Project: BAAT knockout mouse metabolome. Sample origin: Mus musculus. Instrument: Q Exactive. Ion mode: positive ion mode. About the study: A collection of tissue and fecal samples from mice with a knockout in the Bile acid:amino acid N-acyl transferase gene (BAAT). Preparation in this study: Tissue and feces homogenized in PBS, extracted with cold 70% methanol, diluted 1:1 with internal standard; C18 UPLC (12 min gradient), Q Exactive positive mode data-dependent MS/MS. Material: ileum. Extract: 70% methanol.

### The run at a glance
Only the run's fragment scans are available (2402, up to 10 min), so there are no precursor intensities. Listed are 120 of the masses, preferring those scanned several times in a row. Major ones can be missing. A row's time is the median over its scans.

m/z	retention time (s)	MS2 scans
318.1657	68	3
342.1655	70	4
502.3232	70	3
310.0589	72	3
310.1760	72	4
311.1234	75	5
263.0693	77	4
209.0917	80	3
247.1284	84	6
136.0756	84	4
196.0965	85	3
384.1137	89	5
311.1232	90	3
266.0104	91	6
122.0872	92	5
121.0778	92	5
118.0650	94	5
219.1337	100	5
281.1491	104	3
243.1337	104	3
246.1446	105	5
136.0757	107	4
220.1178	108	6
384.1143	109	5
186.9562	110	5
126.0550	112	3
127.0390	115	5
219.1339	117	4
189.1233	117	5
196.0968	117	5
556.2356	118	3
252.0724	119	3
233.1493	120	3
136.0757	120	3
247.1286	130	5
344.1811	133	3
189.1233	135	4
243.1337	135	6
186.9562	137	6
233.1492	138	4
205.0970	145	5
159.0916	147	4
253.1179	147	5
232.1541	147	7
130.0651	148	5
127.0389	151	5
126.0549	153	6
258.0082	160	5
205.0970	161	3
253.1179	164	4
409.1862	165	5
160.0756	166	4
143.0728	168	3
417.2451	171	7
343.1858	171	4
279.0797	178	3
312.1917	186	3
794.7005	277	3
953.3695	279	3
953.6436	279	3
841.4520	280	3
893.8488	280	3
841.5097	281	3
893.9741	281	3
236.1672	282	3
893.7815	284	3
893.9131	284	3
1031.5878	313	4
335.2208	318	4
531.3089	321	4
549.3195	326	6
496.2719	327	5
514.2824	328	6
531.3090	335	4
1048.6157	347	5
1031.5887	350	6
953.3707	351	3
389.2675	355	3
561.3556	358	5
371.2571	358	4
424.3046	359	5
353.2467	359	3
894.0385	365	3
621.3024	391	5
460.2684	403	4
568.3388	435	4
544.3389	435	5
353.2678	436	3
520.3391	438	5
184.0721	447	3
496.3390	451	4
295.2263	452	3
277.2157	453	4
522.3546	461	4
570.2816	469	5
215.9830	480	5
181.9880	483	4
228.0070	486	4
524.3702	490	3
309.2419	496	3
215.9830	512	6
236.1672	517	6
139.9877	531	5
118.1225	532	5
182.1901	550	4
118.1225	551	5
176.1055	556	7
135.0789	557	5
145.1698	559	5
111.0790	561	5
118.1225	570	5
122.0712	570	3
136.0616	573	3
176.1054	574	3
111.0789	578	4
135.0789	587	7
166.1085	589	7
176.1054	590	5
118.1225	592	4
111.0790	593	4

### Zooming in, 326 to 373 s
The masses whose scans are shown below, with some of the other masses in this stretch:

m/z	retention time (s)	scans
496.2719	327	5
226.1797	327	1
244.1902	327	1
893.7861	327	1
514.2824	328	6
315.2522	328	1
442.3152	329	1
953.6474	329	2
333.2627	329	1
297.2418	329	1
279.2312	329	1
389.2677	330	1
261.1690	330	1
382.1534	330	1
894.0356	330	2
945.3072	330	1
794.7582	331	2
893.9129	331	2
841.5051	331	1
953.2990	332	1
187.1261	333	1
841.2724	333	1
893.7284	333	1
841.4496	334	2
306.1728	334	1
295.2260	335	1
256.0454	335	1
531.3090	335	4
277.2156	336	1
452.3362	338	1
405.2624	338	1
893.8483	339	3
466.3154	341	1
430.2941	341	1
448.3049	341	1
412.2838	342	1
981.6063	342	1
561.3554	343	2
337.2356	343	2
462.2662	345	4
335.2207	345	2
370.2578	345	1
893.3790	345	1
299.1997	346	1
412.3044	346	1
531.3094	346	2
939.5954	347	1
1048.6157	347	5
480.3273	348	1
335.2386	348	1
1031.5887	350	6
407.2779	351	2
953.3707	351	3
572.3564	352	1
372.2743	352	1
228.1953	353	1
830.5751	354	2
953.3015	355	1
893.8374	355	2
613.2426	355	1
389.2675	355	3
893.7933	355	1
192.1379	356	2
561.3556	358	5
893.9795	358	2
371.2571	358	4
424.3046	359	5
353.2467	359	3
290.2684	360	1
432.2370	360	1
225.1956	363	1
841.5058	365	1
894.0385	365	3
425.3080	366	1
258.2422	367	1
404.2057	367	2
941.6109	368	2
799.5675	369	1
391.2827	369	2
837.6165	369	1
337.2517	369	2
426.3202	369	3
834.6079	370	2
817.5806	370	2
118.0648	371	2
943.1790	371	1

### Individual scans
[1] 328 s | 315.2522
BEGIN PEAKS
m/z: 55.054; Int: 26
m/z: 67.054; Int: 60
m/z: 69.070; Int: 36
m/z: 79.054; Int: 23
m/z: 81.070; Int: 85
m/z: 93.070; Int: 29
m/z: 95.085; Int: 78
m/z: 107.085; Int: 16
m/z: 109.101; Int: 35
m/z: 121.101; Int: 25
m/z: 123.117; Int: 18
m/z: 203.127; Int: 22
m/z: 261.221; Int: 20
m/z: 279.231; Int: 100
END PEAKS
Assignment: A weak lead: FA 18:1;O2, C18H34O4, [M+H]+.
Peaks: 279.231 C18H31O2+; 261.221 C18H29O+; 203.127 C10H19O4+; 123.117 C9H15+; 121.101 C9H13+; 109.101 C8H13+; 107.085 C8H11+; 95.085 C7H11+; 93.070 C7H9+; 81.070 C6H9+; 79.054 C6H7+; 69.070 C5H9+; 67.054 C5H7+; 55.054 C4H7+

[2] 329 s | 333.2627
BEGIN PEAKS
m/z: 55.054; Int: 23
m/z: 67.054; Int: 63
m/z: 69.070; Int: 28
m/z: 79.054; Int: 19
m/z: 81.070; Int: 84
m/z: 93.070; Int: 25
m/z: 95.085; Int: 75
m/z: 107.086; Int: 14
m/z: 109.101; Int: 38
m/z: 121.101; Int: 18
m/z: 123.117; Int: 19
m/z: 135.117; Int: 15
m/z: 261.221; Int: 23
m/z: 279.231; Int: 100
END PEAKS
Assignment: Ion C18H37O5+, likely [M+H]+ of C18H36O5; structure open.
Chance of each structure for C18H36O5 [M+H]+: CCCCCC(O)C(O)CC(O)CCCCCCCCC(=O)O (in silico): 0.05; 9,10,13-trihydroxystearic acid, CCCCCC(O)CCC(O)C(O)CCCCCCCC(=O)O: 0.04; 9,12,13-trihydroxyoctadecanoic acid, CCCCCC(O)C(O)CCC(O)CCCCCCCC(=O)O (in silico): 0.03; something else: 0.88
Peaks: 279.231 C18H31O2+; 261.221 C18H29O+; 135.117 C10H15+; 123.117 C9H15+; 121.101 C9H13+; 109.101 C8H13+; 107.086 C8H11+; 95.085 C7H11+; 93.070 C7H9+; 81.070 C6H9+; 79.054 C6H7+; 69.070 C5H9+; 67.054 C5H7+; 55.054 C4H7+

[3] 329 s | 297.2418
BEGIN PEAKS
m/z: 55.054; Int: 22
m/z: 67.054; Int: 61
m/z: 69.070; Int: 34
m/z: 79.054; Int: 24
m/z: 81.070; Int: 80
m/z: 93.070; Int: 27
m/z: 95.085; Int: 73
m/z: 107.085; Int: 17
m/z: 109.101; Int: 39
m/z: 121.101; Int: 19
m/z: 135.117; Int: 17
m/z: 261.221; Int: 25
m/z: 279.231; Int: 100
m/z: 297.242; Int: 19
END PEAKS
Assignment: Elutes with scan 1, and together they fit one molecule, C18H34O4, as [M+H]+ there and [M+H-H2O]+ here. So this ion is probably C18H33O3+.
Peaks: 297.242 precursor; 279.231 C18H31O2+; 261.221 C18H29O+; 135.117 C10H15+; 121.101 C9H13+; 109.101 C8H13+; 107.085 C8H11+; 95.085 C7H11+; 93.070 C7H9+; 81.070 C6H9+; 79.054 C6H7+; 69.070 C5H9+; 67.054 C5H7+; 55.054 C4H7+

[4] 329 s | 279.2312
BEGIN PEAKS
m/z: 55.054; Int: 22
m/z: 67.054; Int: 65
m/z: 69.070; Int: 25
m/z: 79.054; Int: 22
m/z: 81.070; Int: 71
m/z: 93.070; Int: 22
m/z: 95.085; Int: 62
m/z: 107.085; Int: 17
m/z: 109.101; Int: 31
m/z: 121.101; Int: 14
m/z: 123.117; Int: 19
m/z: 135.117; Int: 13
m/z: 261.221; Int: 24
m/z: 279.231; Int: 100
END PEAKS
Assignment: Comes out with scan 1, and the two masses fit one molecule, C18H34O4, as [M+H]+ there and [M+H-2H2O]+ here. So this ion is probably C18H31O2+.
Peaks: 279.231 precursor; 261.221 C18H29O+; 135.117 C10H15+; 123.117 C9H15+; 121.101 C9H13+; 109.101 C8H13+; 107.085 C8H11+; 95.085 C7H11+; 93.070 C7H9+; 81.070 C6H9+; 79.054 C6H7+; 69.070 C5H9+; 67.054 C5H7+; 55.054 C4H7+

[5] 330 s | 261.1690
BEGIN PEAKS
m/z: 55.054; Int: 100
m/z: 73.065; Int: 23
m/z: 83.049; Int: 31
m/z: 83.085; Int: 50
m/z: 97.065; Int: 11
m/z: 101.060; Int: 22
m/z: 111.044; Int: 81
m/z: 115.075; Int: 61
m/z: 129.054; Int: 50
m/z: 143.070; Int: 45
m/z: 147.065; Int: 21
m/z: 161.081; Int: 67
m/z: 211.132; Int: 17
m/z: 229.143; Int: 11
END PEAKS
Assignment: Ion C13H25O5+, likely [M+H]+ of C13H24O5; structure open.
Chance of each structure for C13H24O5 [M+H]+: 6-O-(6-hydroxyhexyl) 1-O-methyl hexanedioate, COC(=O)CCCCC(=O)OCCCCCCO: 0.45; O=C(O)CCCCCC(=O)OCCCCCCO (in silico): 0.06; something else: 0.49
Peaks: 229.143 C12H21O4+; 211.132 C12H19O3+; 161.081 C7H13O4+; 147.065 C6H11O4+; 143.070 C7H11O3+; 129.054 C6H9O3+; 115.075 C6H11O2+; 111.044 C6H7O2+; 101.060 C5H9O2+; 97.065 C6H9O+; 83.085 C6H11+; 83.049 C5H7O+; 73.065 C4H9O+; 55.054 C4H7+

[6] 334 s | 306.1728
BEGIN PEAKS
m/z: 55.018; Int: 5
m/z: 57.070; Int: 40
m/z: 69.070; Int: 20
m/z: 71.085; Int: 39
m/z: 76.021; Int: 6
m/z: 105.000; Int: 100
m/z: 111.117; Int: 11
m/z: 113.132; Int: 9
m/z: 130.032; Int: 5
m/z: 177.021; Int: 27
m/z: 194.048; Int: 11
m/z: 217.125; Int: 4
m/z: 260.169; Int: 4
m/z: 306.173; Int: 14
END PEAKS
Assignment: Ion C14H28NO4S+, likely [M+H]+ of C14H27NO4S; structure open.
Chance of each structure for C14H27NO4S [M+H]+: CCCCC(CC)COC(=O)CCSCC(N)C(=O)O (in silico): 0.18; CC(C)CCCCCOC(=O)CCSCC(N)C(=O)O (in silico): 0.03; CCCCCCCCOC(=O)CCSCC(N)C(=O)O (in silico): 0.03; something else: 0.76
Peaks: 306.173 precursor; 217.125 C11H21O2S+; 194.048 C6H12NO4S+; 177.021 C6H9O4S+; 130.032 C5H8NOS+; 113.132 C8H17+; 111.117 C8H15+; 105.000 C3H5O2S+; 76.021 C2H6NS+; 71.085 C5H11+; 69.070 C5H9+; 57.070 C4H9+; 55.018 C3H3O+

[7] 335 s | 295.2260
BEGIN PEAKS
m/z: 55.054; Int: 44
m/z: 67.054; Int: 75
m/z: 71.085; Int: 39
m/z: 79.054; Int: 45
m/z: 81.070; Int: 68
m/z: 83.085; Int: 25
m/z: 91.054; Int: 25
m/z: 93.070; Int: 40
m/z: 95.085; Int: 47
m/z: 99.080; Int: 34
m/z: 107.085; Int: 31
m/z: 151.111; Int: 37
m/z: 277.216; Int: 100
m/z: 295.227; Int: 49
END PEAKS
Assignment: Ion formula C18H31O3+; adduct and structure open.
Peaks: 295.227 precursor; 277.216 C18H29O2+; 151.111 C10H15O+; 107.085 C8H11+; 99.080 C6H11O+; 95.085 C7H11+; 93.070 C7H9+; 91.054 C7H7+; 83.085 C6H11+; 81.070 C6H9+; 79.054 C6H7+; 71.085 C5H11+; 67.054 C5H7+; 55.054 C4H7+

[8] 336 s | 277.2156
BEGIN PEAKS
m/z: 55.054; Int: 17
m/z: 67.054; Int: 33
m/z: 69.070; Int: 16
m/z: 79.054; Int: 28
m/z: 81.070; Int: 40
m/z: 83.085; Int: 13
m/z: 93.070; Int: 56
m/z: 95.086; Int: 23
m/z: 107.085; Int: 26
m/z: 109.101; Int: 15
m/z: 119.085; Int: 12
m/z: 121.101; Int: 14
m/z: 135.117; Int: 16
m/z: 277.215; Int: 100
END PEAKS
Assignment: Ion formula C18H29O2+; adduct and structure open.
Peaks: 277.215 precursor; 135.117 C10H15+; 121.101 C9H13+; 119.085 C9H11+; 109.101 C8H13+; 107.085 C8H11+; 95.086 C7H11+; 93.070 C7H9+; 83.085 C6H11+; 81.070 C6H9+; 79.054 C6H7+; 69.070 C5H9+; 67.054 C5H7+; 55.054 C4H7+

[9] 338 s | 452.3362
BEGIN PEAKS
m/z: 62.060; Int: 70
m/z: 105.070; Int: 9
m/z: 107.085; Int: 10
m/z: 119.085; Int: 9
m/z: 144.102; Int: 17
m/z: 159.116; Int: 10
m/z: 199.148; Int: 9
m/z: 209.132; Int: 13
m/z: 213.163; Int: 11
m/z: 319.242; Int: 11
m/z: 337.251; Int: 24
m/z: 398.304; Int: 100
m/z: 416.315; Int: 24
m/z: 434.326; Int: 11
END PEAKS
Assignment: Ion C26H46NO5+, likely [M+H]+ of C26H45NO5; structure open.
Peaks: 434.326 C26H44NO4+; 416.315 C26H42NO3+; 398.304 C26H40NO2+; 337.251 C24H33O+; 319.242 C24H31+; 213.163 C16H21+; 209.132 C16H17+; 199.148 C15H19+; 159.116 C12H15+; 144.102 C7H14NO2+; 119.085 C9H11+; 107.085 C8H11+; 105.070 C8H9+; 62.060 C2H8NO+

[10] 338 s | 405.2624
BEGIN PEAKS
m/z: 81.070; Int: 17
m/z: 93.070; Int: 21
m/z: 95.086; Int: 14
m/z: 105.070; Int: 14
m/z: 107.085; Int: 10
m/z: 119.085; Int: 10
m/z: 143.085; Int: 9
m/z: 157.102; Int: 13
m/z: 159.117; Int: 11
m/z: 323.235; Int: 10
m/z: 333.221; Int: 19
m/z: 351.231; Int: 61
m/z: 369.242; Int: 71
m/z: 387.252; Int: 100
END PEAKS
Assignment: Ion C24H37O5+, likely [M+H]+ of C24H36O5; structure open. Likely class: Steroids and steroid derivatives.
Chance of each structure for C24H36O5 [M+H]+: 12alpha-hydroxy-3,7-diketocholanic acid, CC(CCC(=O)O)C1CCC2C3C(=O)CC4CC(=O)CCC4(C)C3CC(O)C12C: 0.15; 3alpha,12alpha-Dihydroxy-6-oxo-5beta-chol-7-en-24-oic Acid, CC(CCC(=O)O)C1CCC2C3=CC(=O)C4CC(O)CCC4(C)C3CC(O)C21C: 0.09; 6,7-diketolithocholic acid, CC(CCC(=O)O)C1CCC2C3C(=O)C(=O)C4CC(O)CCC4(C)C3CCC12C: 0.04; 3alpha-Hydroxy-1,7-dioxo-5beta-cholan-24-oic Acid, CC(CCC(=O)O)C1CCC2C3C(=O)CC4CC(O)CC(=O)C4(C)C3CCC12C: 0.04; 2beta,3beta-Dihydroxy-6-oxo-5alpha-chol-7-en-24-oic acid, CC(CCC(=O)O)C1CCC2C3=CC(=O)C4CC(O)C(O)CC4(C)C3CCC21C: 0.03; something else: 0.65
Peaks: 387.252 C24H35O4+; 369.242 C24H33O3+; 351.231 C24H31O2+; 333.221 C24H29O+; 159.117 C12H15+; 157.102 C12H13+; 143.085 C11H11+; 119.085 C9H11+; 107.085 C8H11+; 105.070 C8H9+; 95.086 C7H11+; 93.070 C7H9+; 81.070 C6H9+

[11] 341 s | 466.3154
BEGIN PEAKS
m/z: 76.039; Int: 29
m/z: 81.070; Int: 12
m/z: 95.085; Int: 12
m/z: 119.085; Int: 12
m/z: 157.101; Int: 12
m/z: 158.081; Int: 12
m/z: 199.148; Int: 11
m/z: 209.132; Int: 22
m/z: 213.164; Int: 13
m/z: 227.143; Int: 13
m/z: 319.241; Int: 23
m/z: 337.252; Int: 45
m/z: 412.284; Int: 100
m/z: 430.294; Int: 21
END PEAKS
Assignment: Level 2: glycocholic acid | C26H43NO6 | [M+H]+ | CC(CCC(=O)NCC(=O)O)C1CCC2C3C(O)CC4CC(O)CCC4(C)C3CC(O)C12C.
Peaks: 430.294 C26H40NO4+; 412.284 C26H38NO3+; 337.252 C24H33O+; 319.241 C24H31+; 227.143 C16H19O+; 213.164 C16H21+; 209.132 C16H17+; 199.148 C15H19+; 158.081 C7H12NO3+ (*C(C)CCC(=O)NCC(=O)O); 157.101 C12H13+; 119.085 C9H11+; 95.085 C7H11+; 81.070 C6H9+; 76.039 C2H6NO2+

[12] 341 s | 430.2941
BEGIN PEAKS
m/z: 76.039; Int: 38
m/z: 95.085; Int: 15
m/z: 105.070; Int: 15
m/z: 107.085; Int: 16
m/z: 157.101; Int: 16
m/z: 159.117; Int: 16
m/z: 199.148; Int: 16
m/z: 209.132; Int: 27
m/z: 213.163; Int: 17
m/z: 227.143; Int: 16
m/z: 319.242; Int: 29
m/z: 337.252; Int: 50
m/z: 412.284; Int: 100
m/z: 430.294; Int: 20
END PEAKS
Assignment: Comes out with scan 11, and together they fit one molecule, C26H43NO6, as [M+H]+ there and [M+H-2H2O]+ here. That would make the ion C26H40NO4+.
Peaks: 430.294 precursor; 412.284 C26H38NO3+; 337.252 C24H33O+; 319.242 C24H31+; 227.143 C16H19O+; 213.163 C16H21+; 209.132 C16H17+; 199.148 C15H19+; 159.117 C12H15+; 157.101 C12H13+; 107.085 C8H11+; 105.070 C8H9+; 95.085 C7H11+; 76.039 C2H6NO2+

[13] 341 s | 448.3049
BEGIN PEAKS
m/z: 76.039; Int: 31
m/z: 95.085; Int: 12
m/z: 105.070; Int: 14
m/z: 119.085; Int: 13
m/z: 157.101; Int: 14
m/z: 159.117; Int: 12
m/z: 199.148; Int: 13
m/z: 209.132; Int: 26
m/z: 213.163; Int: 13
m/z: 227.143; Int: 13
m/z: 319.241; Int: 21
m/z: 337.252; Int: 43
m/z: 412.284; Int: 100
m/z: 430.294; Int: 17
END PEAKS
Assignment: Elutes with scan 11, and the two masses fit one molecule, C26H43NO6, as [M+H]+ there and [M+H-H2O]+ here. So this ion is probably C26H42NO5+.
Peaks: 430.294 C26H40NO4+; 412.284 C26H38NO3+; 337.252 C24H33O+; 319.241 C24H31+; 227.143 C16H19O+; 213.163 C16H21+; 209.132 C16H17+; 199.148 C15H19+; 159.117 C12H15+; 157.101 C12H13+; 119.085 C9H11+; 105.070 C8H9+; 95.085 C7H11+; 76.039 C2H6NO2+

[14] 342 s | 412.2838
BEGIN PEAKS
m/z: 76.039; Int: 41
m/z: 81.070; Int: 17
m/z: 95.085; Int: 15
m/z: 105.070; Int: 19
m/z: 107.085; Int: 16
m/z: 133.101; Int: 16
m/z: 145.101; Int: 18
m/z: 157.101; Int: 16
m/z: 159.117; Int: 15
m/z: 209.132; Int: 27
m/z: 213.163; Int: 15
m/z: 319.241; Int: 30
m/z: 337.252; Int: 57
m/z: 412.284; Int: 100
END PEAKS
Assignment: Ion formula C26H38NO3+; adduct and structure open. Likely class: Steroids and steroid derivatives.
Peaks: 412.284 precursor; 337.252 C24H33O+; 319.241 C24H31+; 213.163 C16H21+; 209.132 C16H17+; 159.117 C12H15+; 157.101 C12H13+; 145.101 C11H13+; 133.101 C10H13+; 107.085 C8H11+; 105.070 C8H9+; 95.085 C7H11+; 81.070 C6H9+; 76.039 C2H6NO2+

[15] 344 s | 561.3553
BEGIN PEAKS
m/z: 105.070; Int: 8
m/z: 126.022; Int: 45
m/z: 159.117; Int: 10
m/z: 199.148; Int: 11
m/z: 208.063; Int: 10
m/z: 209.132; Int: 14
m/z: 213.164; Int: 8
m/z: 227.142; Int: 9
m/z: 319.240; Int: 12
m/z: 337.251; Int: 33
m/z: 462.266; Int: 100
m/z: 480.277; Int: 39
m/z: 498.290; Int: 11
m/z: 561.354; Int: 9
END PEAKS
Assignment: Level 3: related to the [M+NH4]+ ion of Taurocholic acid, CC(CCC(=O)NCCS(=O)(=O)O)C1CCC2C3C(O)CC4CC(O)CCC4(C)C3CC(O)C12C, with +C2H4 (+28.0313 Da). So [M+NH4]+ of C28H49NO7S. Treat the relationship as a lead only.
Peaks: 561.354 precursor; 480.277 C26H42NO5S+; 462.266 C26H40NO4S+; 337.251 C16H37N2O3S+; 319.240 C16H35N2O2S+; 227.142 C16H19O+; 213.164 C16H21+; 208.063 C7H14NO4S+; 199.148 C15H19+; 159.117 C12H15+; 126.022 C2H8NO3S+; 105.070 C8H9+

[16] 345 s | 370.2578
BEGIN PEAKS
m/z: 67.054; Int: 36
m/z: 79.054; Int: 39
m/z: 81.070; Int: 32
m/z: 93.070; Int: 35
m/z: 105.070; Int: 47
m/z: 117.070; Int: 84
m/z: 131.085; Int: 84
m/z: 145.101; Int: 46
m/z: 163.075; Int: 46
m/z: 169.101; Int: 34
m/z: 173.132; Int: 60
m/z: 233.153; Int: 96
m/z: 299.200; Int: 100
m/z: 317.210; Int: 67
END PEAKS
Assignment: Prostaglandin E2, CCCCCC(O)C=CC1C(O)CC(=O)C1CC=CCCCC(=O)O or a close isomer (C20H32O5, [M+NH4]+).
Chance of each structure for C20H32O5 [M+NH4]+: Prostaglandin E2, CCCCCC(O)C=CC1C(O)CC(=O)C1CC=CCCCC(=O)O: 0.34; PGI2, CCCCCC(O)C=CC1C(O)CC2OC(=CCCCC(=O)O)CC21: 0.06; CCCCCC=CCC(O)C=CC1C(=O)CC(O)C1CCCC(=O)O: 0.06; CCCCC(O)CC=CC1C(O)CC(=O)C1CC=CCCCC(=O)O: 0.04; CCCCCC(O)C=CC1C(O)CC2OCC(=CCCCC(=O)O)C21: 0.03; something else: 0.47
Peaks: 317.210 C20H29O3+; 299.200 C20H27O2+; 173.132 C13H17+; 169.101 C13H13+; 163.075 C10H11O2+; 145.101 C11H13+; 131.085 C10H11+; 117.070 C9H9+; 105.070 C8H9+; 93.070 C7H9+; 81.070 C6H9+; 79.054 C6H7+; 67.054 C5H7+

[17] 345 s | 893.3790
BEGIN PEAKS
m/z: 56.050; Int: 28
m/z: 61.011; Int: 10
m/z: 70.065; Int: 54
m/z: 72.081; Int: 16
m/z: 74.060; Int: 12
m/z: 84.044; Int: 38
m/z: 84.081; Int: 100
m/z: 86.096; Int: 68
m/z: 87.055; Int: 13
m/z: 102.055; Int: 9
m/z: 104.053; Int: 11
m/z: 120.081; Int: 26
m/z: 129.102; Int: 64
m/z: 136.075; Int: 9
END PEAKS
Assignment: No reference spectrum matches. Formula: undetermined. Small ions: 136.075 C8H10NO+, 129.102 C6H13N2O+, 120.081 C8H10N+, 102.055 C4H8NO2+, 87.055 C3H7N2O+, 86.096 C5H12N+, 84.081 C5H10N+, 84.044 C4H6NO+, 74.060 C3H8NO+, 72.081 C4H10N+, 70.065 C4H8N+, 56.050 C3H6N+.

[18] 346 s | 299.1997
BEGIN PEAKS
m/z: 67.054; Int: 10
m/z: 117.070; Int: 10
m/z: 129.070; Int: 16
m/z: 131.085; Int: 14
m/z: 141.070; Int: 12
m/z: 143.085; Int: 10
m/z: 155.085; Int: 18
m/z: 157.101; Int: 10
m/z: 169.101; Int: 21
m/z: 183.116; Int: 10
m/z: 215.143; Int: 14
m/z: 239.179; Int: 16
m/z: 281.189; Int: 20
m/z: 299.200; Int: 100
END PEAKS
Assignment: Ion formula C20H27O2+; adduct and structure open.
Peaks: 299.200 precursor; 281.189 C20H25O+; 239.179 C18H23+; 215.143 C15H19O+; 183.116 C14H15+; 169.101 C13H13+; 157.101 C12H13+; 155.085 C12H11+; 143.085 C11H11+; 141.070 C11H9+; 131.085 C10H11+; 129.070 C10H9+; 117.070 C9H9+; 67.054 C5H7+

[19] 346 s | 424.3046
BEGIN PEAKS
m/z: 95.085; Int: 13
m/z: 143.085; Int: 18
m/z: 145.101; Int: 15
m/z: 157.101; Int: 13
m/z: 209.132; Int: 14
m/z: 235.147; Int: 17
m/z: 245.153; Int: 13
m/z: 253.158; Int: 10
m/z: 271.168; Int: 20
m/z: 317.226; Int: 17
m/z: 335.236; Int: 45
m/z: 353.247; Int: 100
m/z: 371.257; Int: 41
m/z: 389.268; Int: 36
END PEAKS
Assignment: Ion formula C24H42NO5+; adduct and structure open.
Peaks: 389.268 C24H37O4+; 371.257 C24H35O3+; 353.247 C24H33O2+; 335.236 C24H31O+; 209.132 C16H17+; 157.101 C12H13+; 145.101 C11H13+; 143.085 C11H11+; 95.085 C7H11+

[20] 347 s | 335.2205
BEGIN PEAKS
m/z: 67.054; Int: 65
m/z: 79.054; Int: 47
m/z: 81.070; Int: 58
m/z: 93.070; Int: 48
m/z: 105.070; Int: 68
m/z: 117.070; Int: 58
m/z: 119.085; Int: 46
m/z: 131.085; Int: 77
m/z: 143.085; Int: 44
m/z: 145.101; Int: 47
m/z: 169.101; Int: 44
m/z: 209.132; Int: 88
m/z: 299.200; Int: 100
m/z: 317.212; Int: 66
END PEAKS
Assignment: Elutes with scan 16, and the two masses fit one molecule, C20H32O5, as [M+NH4]+ there and [M+H-H2O]+ here. So this ion is probably C20H31O4+.
Peaks: 299.200 C20H27O2+; 169.101 C13H13+; 145.101 C11H13+; 143.085 C11H11+; 131.085 C10H11+; 119.085 C9H11+; 117.070 C9H9+; 105.070 C8H9+; 93.070 C7H9+; 81.070 C6H9+; 79.054 C6H7+; 67.054 C5H7+

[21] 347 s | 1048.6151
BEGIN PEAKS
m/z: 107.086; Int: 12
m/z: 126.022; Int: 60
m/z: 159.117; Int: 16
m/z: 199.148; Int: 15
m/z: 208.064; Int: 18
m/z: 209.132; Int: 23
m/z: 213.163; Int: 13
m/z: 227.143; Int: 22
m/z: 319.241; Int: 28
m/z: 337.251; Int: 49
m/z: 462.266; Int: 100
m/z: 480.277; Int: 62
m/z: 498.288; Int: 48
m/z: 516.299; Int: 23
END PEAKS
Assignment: Ion formula C52H94N3O14S2+; adduct and structure open. This ion alone may not settle the call.
Peaks: 498.288 C26H44NO6S+; 480.277 C26H42NO5S+; 227.143 C16H19O+; 213.163 C16H21+; 208.064 C7H14NO4S+; 199.148 C15H19+; 159.117 C12H15+; 126.022 C2H8NO3S+; 107.086 C8H11+

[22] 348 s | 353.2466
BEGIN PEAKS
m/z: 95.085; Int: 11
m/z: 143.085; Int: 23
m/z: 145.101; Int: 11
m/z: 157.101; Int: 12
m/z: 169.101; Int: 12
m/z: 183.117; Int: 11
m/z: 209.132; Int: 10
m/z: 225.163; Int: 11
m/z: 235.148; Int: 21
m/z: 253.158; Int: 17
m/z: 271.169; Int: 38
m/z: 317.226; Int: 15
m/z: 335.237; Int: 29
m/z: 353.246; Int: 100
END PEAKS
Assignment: Ion formula C24H33O2+; adduct and structure open. Possibly formed in the source.
Peaks: 353.246 precursor; 335.237 C24H31O+; 317.226 C24H29+; 271.169 C18H23O2+; 253.158 C18H21O+; 235.148 C18H19+; 225.163 C17H21+; 209.132 C16H17+; 183.117 C14H15+; 169.101 C13H13+; 157.101 C12H13+; 145.101 C11H13+; 143.085 C11H11+; 95.085 C7H11+

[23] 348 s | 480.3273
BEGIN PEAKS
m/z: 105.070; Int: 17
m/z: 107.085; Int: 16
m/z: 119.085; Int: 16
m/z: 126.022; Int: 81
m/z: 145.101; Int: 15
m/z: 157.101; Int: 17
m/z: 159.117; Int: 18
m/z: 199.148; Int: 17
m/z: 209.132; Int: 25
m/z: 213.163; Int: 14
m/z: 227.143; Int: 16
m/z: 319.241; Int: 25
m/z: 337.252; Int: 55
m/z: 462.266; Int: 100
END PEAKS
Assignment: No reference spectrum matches. Formula: undetermined. Small ions: 159.117 C12H15+, 157.101 C12H13+, 145.101 C11H13+, 119.085 C9H11+, 107.085 C8H11+, 105.070 C8H9+.

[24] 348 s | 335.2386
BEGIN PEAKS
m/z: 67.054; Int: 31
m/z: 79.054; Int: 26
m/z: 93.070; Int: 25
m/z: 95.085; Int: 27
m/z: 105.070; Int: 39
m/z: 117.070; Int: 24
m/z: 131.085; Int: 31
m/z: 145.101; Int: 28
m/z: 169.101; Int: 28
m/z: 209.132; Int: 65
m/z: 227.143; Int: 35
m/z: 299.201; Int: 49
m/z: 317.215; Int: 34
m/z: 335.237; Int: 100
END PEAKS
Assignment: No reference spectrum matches. Formula: undetermined. Small ions: 169.101 C13H13+, 145.101 C11H13+, 131.085 C10H11+, 117.070 C9H9+, 105.070 C8H9+, 95.085 C7H11+, 93.070 C7H9+, 79.054 C6H7+, 67.054 C5H7+.

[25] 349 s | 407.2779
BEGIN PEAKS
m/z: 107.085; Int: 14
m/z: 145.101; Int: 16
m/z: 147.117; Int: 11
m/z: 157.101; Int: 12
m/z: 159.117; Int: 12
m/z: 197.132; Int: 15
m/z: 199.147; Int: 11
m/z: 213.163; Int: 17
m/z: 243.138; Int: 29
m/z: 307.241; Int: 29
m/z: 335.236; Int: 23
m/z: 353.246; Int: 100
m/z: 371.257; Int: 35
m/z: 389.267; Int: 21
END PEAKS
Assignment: 3-alpha-7-beta-12-keto, C24H38O5, [M+H]+, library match (level 2). SMILES CC(CCC(=O)O)C1CCC2C3C(O)CC4CC(O)CCC4(C)C3CC(=O)C12C.
Peaks: 389.267 C24H37O4+; 371.257 C24H35O3+; 353.246 C24H33O2+; 335.236 C24H31O+; 307.241 C23H31+; 213.163 C16H21+; 199.147 C15H19+; 197.132 C15H17+; 159.117 C12H15+; 157.101 C12H13+; 147.117 C11H15+; 145.101 C11H13+; 107.085 C8H11+

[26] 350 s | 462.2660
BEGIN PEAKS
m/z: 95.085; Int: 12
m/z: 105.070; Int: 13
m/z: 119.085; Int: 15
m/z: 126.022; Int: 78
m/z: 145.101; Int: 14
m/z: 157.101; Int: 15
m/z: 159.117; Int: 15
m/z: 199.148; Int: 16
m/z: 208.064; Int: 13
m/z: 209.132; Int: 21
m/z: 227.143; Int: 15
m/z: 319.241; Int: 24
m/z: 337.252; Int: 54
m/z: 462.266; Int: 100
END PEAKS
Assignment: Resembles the [M+H-2H2O]+ spectrum of Taurocholic acid (CC(CCC(=O)NCCS(=O)(=O)O)C1CCC2C3C(O)CC4CC(O)CCC4(C)C3CC(O)C12C, m/z 480.2778); the precursor differs by -H2O. Ion formula C26H40NO4S+. The scaffold is a hypothesis.
Peaks: 462.266 precursor; 337.252 C24H33O+; 319.241 C24H31+; 209.132 C16H17+; 208.064 C7H14NO4S+; 199.148 C15H19+; 159.117 C12H15+; 157.101 C12H13+; 145.101 C11H13+; 126.022 C2H8NO3S+; 119.085 C9H11+; 105.070 C8H9+; 95.085 C7H11+

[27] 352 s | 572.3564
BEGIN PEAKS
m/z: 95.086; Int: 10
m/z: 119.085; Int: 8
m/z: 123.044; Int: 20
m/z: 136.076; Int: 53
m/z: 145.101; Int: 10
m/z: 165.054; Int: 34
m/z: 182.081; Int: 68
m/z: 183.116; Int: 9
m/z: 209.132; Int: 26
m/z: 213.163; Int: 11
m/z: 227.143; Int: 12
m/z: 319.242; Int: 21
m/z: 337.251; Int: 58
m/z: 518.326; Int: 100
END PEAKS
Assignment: Formula C33H49NO7, ion [M+H]+. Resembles Tyr-CA (CC(CCC(=O)NC(Cc1ccc(O)cc1)C(=O)O)C1CCC2C3C(O)CC4CC(O)CCC4(C)C3CC(O)C12C) but not peak for peak; possibly an isomer.
Peaks: 518.326 C33H44NO4+; 337.251 C24H33O+; 319.242 C24H31+; 227.143 C16H19O+; 213.163 C16H21+; 209.132 C16H17+; 183.116 C14H15+; 182.081 C9H12NO3+; 165.054 C9H9O3+; 145.101 C11H13+; 136.076 C8H10NO+; 123.044 C7H7O2+; 119.085 C9H11+; 95.086 C7H11+

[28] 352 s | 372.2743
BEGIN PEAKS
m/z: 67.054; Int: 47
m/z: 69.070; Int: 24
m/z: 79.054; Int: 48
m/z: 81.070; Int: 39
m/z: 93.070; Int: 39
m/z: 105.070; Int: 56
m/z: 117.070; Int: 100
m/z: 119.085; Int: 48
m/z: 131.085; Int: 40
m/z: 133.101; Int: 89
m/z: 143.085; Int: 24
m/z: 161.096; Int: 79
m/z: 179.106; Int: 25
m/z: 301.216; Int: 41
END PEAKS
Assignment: Ion C20H38NO5+, likely [M+NH4]+ of C20H34O5; structure open.
Chance of each structure for C20H34O5 [M+NH4]+: 13,14-dihydro-15-keto-PGF2alpha (LMFA03010027), CCCCCC(=O)CCC1C(O)CC(O)C1CC=CCCCC(=O)O: 0.36; something else: 0.64
Peaks: 301.216 C20H29O2+; 179.106 C11H15O2+; 161.096 C11H13O+; 143.085 C11H11+; 133.101 C10H13+; 131.085 C10H11+; 119.085 C9H11+; 117.070 C9H9+; 105.070 C8H9+; 93.070 C7H9+; 81.070 C6H9+; 79.054 C6H7+; 69.070 C5H9+; 67.054 C5H7+

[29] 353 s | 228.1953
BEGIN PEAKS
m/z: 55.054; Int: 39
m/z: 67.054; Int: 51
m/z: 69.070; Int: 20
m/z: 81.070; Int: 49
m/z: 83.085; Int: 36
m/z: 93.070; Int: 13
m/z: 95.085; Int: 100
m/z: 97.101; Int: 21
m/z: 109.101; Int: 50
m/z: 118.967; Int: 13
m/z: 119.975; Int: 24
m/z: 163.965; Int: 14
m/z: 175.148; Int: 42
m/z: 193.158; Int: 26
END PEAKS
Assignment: Ion formula C13H26NO2+; adduct and structure open.
Peaks: 193.158 C13H21O+; 175.148 C13H19+; 109.101 C8H13+; 97.101 C7H13+; 95.085 C7H11+; 93.070 C7H9+; 83.085 C6H11+; 81.070 C6H9+; 69.070 C5H9+; 67.054 C5H7+; 55.054 C4H7+

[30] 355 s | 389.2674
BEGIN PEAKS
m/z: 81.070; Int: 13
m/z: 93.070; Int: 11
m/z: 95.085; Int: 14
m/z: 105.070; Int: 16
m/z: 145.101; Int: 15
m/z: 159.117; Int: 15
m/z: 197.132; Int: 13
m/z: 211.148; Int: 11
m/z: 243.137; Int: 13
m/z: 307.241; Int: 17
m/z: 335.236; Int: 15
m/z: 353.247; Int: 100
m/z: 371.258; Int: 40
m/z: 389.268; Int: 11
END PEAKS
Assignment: Comes out with scan 25, and the two masses fit one molecule, C24H38O5, as [M+H]+ there and [M+H-H2O]+ here. The ion is then C24H37O4+.
Peaks: 389.268 precursor; 371.258 C24H35O3+; 353.247 C24H33O2+; 335.236 C24H31O+; 307.241 C23H31+; 243.137 C16H19O2+; 211.148 C16H19+; 197.132 C15H17+; 159.117 C12H15+; 145.101 C11H13+; 105.070 C8H9+; 95.085 C7H11+; 93.070 C7H9+; 81.070 C6H9+

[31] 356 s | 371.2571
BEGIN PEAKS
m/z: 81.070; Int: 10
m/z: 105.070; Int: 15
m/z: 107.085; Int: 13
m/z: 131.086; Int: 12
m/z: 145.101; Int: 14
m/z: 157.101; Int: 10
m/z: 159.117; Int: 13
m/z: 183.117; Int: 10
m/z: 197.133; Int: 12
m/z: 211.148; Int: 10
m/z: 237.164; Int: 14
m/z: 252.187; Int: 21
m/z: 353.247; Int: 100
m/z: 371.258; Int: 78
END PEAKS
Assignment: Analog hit: ChenoDeoxyCholic acid | CC(CCC(=O)O)C1CCC2C3C(O)CC4CC(O)CCC4(C)C3CCC12C | [M+H-H2O]+ | delta -4.0313 | -H4. That gives C24H35O3+. The formula is firmer than the structure.
Peaks: 371.258 precursor; 353.247 C24H33O2+; 211.148 C16H19+; 197.133 C15H17+; 159.117 C12H15+; 157.101 C12H13+; 145.101 C11H13+; 131.086 C10H11+; 107.085 C8H11+; 105.070 C8H9+; 81.070 C6H9+

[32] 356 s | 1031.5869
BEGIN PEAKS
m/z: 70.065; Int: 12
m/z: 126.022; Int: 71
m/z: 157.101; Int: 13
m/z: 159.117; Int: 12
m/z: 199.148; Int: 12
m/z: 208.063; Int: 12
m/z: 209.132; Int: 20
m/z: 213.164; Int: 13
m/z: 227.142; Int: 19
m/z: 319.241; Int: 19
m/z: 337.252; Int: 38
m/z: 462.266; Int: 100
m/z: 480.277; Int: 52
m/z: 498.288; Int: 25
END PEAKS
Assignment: Ion formula C52H91N2O14S2+; adduct and structure open.
Peaks: 498.288 C26H44NO6S+; 480.277 C26H42NO5S+; 462.266 C26H40NO4S+; 227.142 C16H19O+; 213.164 C16H21+; 208.063 C7H14NO4S+; 199.148 C15H19+; 159.117 C12H15+; 157.101 C12H13+; 126.022 C2H8NO3S+; 70.065 C4H8N+

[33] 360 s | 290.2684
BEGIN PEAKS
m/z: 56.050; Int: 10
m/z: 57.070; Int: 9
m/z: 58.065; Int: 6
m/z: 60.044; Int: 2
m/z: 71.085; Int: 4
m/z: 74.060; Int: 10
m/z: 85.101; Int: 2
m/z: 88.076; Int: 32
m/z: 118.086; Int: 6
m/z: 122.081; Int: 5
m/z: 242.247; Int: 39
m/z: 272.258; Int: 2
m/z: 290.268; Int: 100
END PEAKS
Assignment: Ion formula C16H36NO3+; adduct and structure open.
Peaks: 290.268 precursor; 272.258 C16H34NO2+; 242.247 C15H32NO+; 122.081 C4H12NO3+; 118.086 C5H12NO2+; 88.076 C4H10NO+; 85.101 C6H13+; 74.060 C3H8NO+; 71.085 C5H11+; 60.044 C2H6NO+; 58.065 C3H8N+; 57.070 C4H9+; 56.050 C3H6N+

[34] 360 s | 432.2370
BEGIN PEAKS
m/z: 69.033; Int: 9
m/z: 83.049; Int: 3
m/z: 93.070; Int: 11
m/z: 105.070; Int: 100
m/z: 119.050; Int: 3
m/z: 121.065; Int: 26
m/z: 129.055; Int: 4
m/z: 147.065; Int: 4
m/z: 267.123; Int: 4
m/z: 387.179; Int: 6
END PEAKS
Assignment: Tentative composition C24H34NO6+.
Peaks: 387.179 C22H27O6+; 147.065 C6H11O4+; 121.065 C8H9O+; 105.070 C8H9+; 93.070 C7H9+; 69.033 C4H5O+

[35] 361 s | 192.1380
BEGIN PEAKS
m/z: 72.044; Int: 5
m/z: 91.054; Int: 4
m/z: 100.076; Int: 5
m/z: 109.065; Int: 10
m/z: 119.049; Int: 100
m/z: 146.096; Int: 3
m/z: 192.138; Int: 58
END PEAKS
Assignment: [M+H]+ of DEET (C12H17NO); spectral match. CCN(CC)C(=O)c1cccc(C)c1.
Peaks: 192.138 precursor; 119.049 C8H7O+ (*C(=O)c1cccc(C)c1); 109.065 C7H9O+; 100.076 C5H10NO+ (*C(=O)N(CC)CC); 91.054 C7H7+ (*c1cccc(C)c1); 72.044 C3H6NO+

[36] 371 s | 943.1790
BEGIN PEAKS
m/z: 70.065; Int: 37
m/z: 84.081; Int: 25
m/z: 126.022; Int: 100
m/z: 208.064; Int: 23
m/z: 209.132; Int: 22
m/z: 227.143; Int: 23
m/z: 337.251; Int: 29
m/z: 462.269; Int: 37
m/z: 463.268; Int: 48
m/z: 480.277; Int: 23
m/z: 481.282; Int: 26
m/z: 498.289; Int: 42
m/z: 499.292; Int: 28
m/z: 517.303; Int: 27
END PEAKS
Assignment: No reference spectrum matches. Formula: undetermined. Small ions: 84.081 C5H10N+, 70.065 C4H8N+.

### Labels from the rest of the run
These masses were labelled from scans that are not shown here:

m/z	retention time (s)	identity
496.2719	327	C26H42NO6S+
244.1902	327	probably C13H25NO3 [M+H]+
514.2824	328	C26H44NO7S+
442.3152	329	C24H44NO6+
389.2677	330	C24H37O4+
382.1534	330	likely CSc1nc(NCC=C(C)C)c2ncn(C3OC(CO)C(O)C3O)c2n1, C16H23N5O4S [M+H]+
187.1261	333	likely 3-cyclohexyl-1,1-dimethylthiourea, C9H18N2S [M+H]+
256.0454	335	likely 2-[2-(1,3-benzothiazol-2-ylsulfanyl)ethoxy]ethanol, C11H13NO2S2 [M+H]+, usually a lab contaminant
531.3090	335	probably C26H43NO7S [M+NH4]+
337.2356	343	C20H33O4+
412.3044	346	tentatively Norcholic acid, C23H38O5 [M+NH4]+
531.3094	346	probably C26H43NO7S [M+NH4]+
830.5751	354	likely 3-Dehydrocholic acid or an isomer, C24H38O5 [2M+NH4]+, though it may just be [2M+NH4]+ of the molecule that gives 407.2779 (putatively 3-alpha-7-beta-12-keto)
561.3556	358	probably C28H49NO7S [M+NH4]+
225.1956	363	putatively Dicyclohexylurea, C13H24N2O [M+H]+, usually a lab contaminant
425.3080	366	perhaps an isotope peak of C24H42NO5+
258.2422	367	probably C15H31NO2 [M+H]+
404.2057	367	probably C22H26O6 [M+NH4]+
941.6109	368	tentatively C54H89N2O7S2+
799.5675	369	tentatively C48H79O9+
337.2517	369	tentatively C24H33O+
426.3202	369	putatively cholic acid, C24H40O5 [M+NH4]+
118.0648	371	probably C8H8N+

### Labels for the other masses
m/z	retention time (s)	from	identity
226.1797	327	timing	probably [M+H-H2O]+ of the molecule that gives 244.1902 (C13H25NO3)
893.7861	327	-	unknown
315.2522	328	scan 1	tentatively FA 18:1;O2, C18H34O4 [M+H]+
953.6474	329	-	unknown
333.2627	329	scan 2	probably C18H36O5 [M+H]+
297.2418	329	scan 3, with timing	probably [M+H-H2O]+ of the molecule that gives 315.2522 (tentatively FA 18:1;O2)
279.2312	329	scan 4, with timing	probably [M+H-2H2O]+ of the molecule that gives 315.2522 (tentatively FA 18:1;O2)
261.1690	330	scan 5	probably C13H24O5 [M+H]+
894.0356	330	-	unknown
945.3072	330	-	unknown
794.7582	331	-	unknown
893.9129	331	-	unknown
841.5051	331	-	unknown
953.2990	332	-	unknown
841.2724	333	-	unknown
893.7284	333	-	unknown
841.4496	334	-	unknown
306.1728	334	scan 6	probably C14H27NO4S [M+H]+
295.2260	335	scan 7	C18H31O3+
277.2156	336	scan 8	C18H29O2+
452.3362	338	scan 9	probably C26H45NO5 [M+H]+
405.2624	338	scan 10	probably C24H36O5 [M+H]+
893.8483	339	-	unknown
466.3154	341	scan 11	putatively glycocholic acid, C26H43NO6 [M+H]+
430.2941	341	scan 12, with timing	probably [M+H-2H2O]+ of the molecule that gives 466.3154 (putatively glycocholic acid)
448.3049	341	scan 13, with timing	probably [M+H-H2O]+ of the molecule that gives 466.3154 (putatively glycocholic acid)
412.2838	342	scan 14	C26H38NO3+
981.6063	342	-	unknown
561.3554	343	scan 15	probably C28H49NO7S [M+NH4]+
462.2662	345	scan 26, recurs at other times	C26H40NO4S+ (perhaps background, or a peak's tail)
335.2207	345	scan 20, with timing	probably [M+H-H2O]+ of the molecule that gives 370.2578 (Prostaglandin E2 or an isomer)
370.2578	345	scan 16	Prostaglandin E2 or an isomer, C20H32O5 [M+NH4]+
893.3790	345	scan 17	unknown
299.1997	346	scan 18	C20H27O2+
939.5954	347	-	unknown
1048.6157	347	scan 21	probably C52H94N3O14S2+
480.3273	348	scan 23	unknown
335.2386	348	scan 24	unknown
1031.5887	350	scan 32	C52H91N2O14S2+
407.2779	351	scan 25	putatively 3-alpha-7-beta-12-keto, C24H38O5 [M+H]+
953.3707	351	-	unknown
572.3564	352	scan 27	tentatively Tyr-CA or an isomer, C33H49NO7 [M+H]+
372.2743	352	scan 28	probably C20H34O5 [M+NH4]+
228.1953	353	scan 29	C13H26NO2+
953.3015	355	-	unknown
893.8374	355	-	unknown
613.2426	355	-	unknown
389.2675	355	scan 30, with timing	probably [M+H-H2O]+ of the molecule that gives 407.2779 (putatively 3-alpha-7-beta-12-keto)
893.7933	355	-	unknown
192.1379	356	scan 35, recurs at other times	putatively DEET, C12H17NO [M+H]+ (perhaps background, or a peak's tail)
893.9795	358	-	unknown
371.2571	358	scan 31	C24H35O3+
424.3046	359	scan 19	C24H42NO5+
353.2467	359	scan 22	C24H33O2+
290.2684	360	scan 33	C16H36NO3+
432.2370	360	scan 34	tentatively C24H34NO6+
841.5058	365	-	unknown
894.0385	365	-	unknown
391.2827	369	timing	probably [M+H-H2O]+ of the molecule that gives 426.3202 (putatively cholic acid)
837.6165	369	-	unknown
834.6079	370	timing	probably [2M+NH4]+ of the molecule that gives 426.3202 (putatively cholic acid)
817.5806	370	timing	probably [2M+H]+ of the molecule that gives 426.3202 (putatively cholic acid)
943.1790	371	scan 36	unknown

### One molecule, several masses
- At 327 s, 2 masses probably come from one molecule, C13H25NO3: 244.1902 [M+H]+ and 226.1797 [M+H-H2O]+.
- At 328 s, 3 masses probably come from one molecule, tentatively FA 18:1;O2 (C18H34O4): 315.2522 [M+H]+, 297.2418 [M+H-H2O]+ and 279.2312 [M+H-2H2O]+.
- At 341 s, 3 masses probably come from one molecule, putatively glycocholic acid (C26H43NO6): 466.3154 [M+H]+, 448.3049 [M+H-H2O]+ and 430.2941 [M+H-2H2O]+.
- At 345 s, 2 masses probably come from one molecule, Prostaglandin E2 or an isomer (C20H32O5): 370.2578 [M+NH4]+ and 335.2207 [M+H-H2O]+.
- At 351 s, 2 masses probably come from one molecule, putatively 3-alpha-7-beta-12-keto (C24H38O5): 407.2779 [M+H]+ and 389.2675 [M+H-H2O]+.
- At 369 s, 4 masses probably come from one molecule, putatively cholic acid (C24H40O5): 426.3202 [M+NH4]+, 391.2827 [M+H-H2O]+, 817.5806 [2M+H]+ and 834.6079 [2M+NH4]+.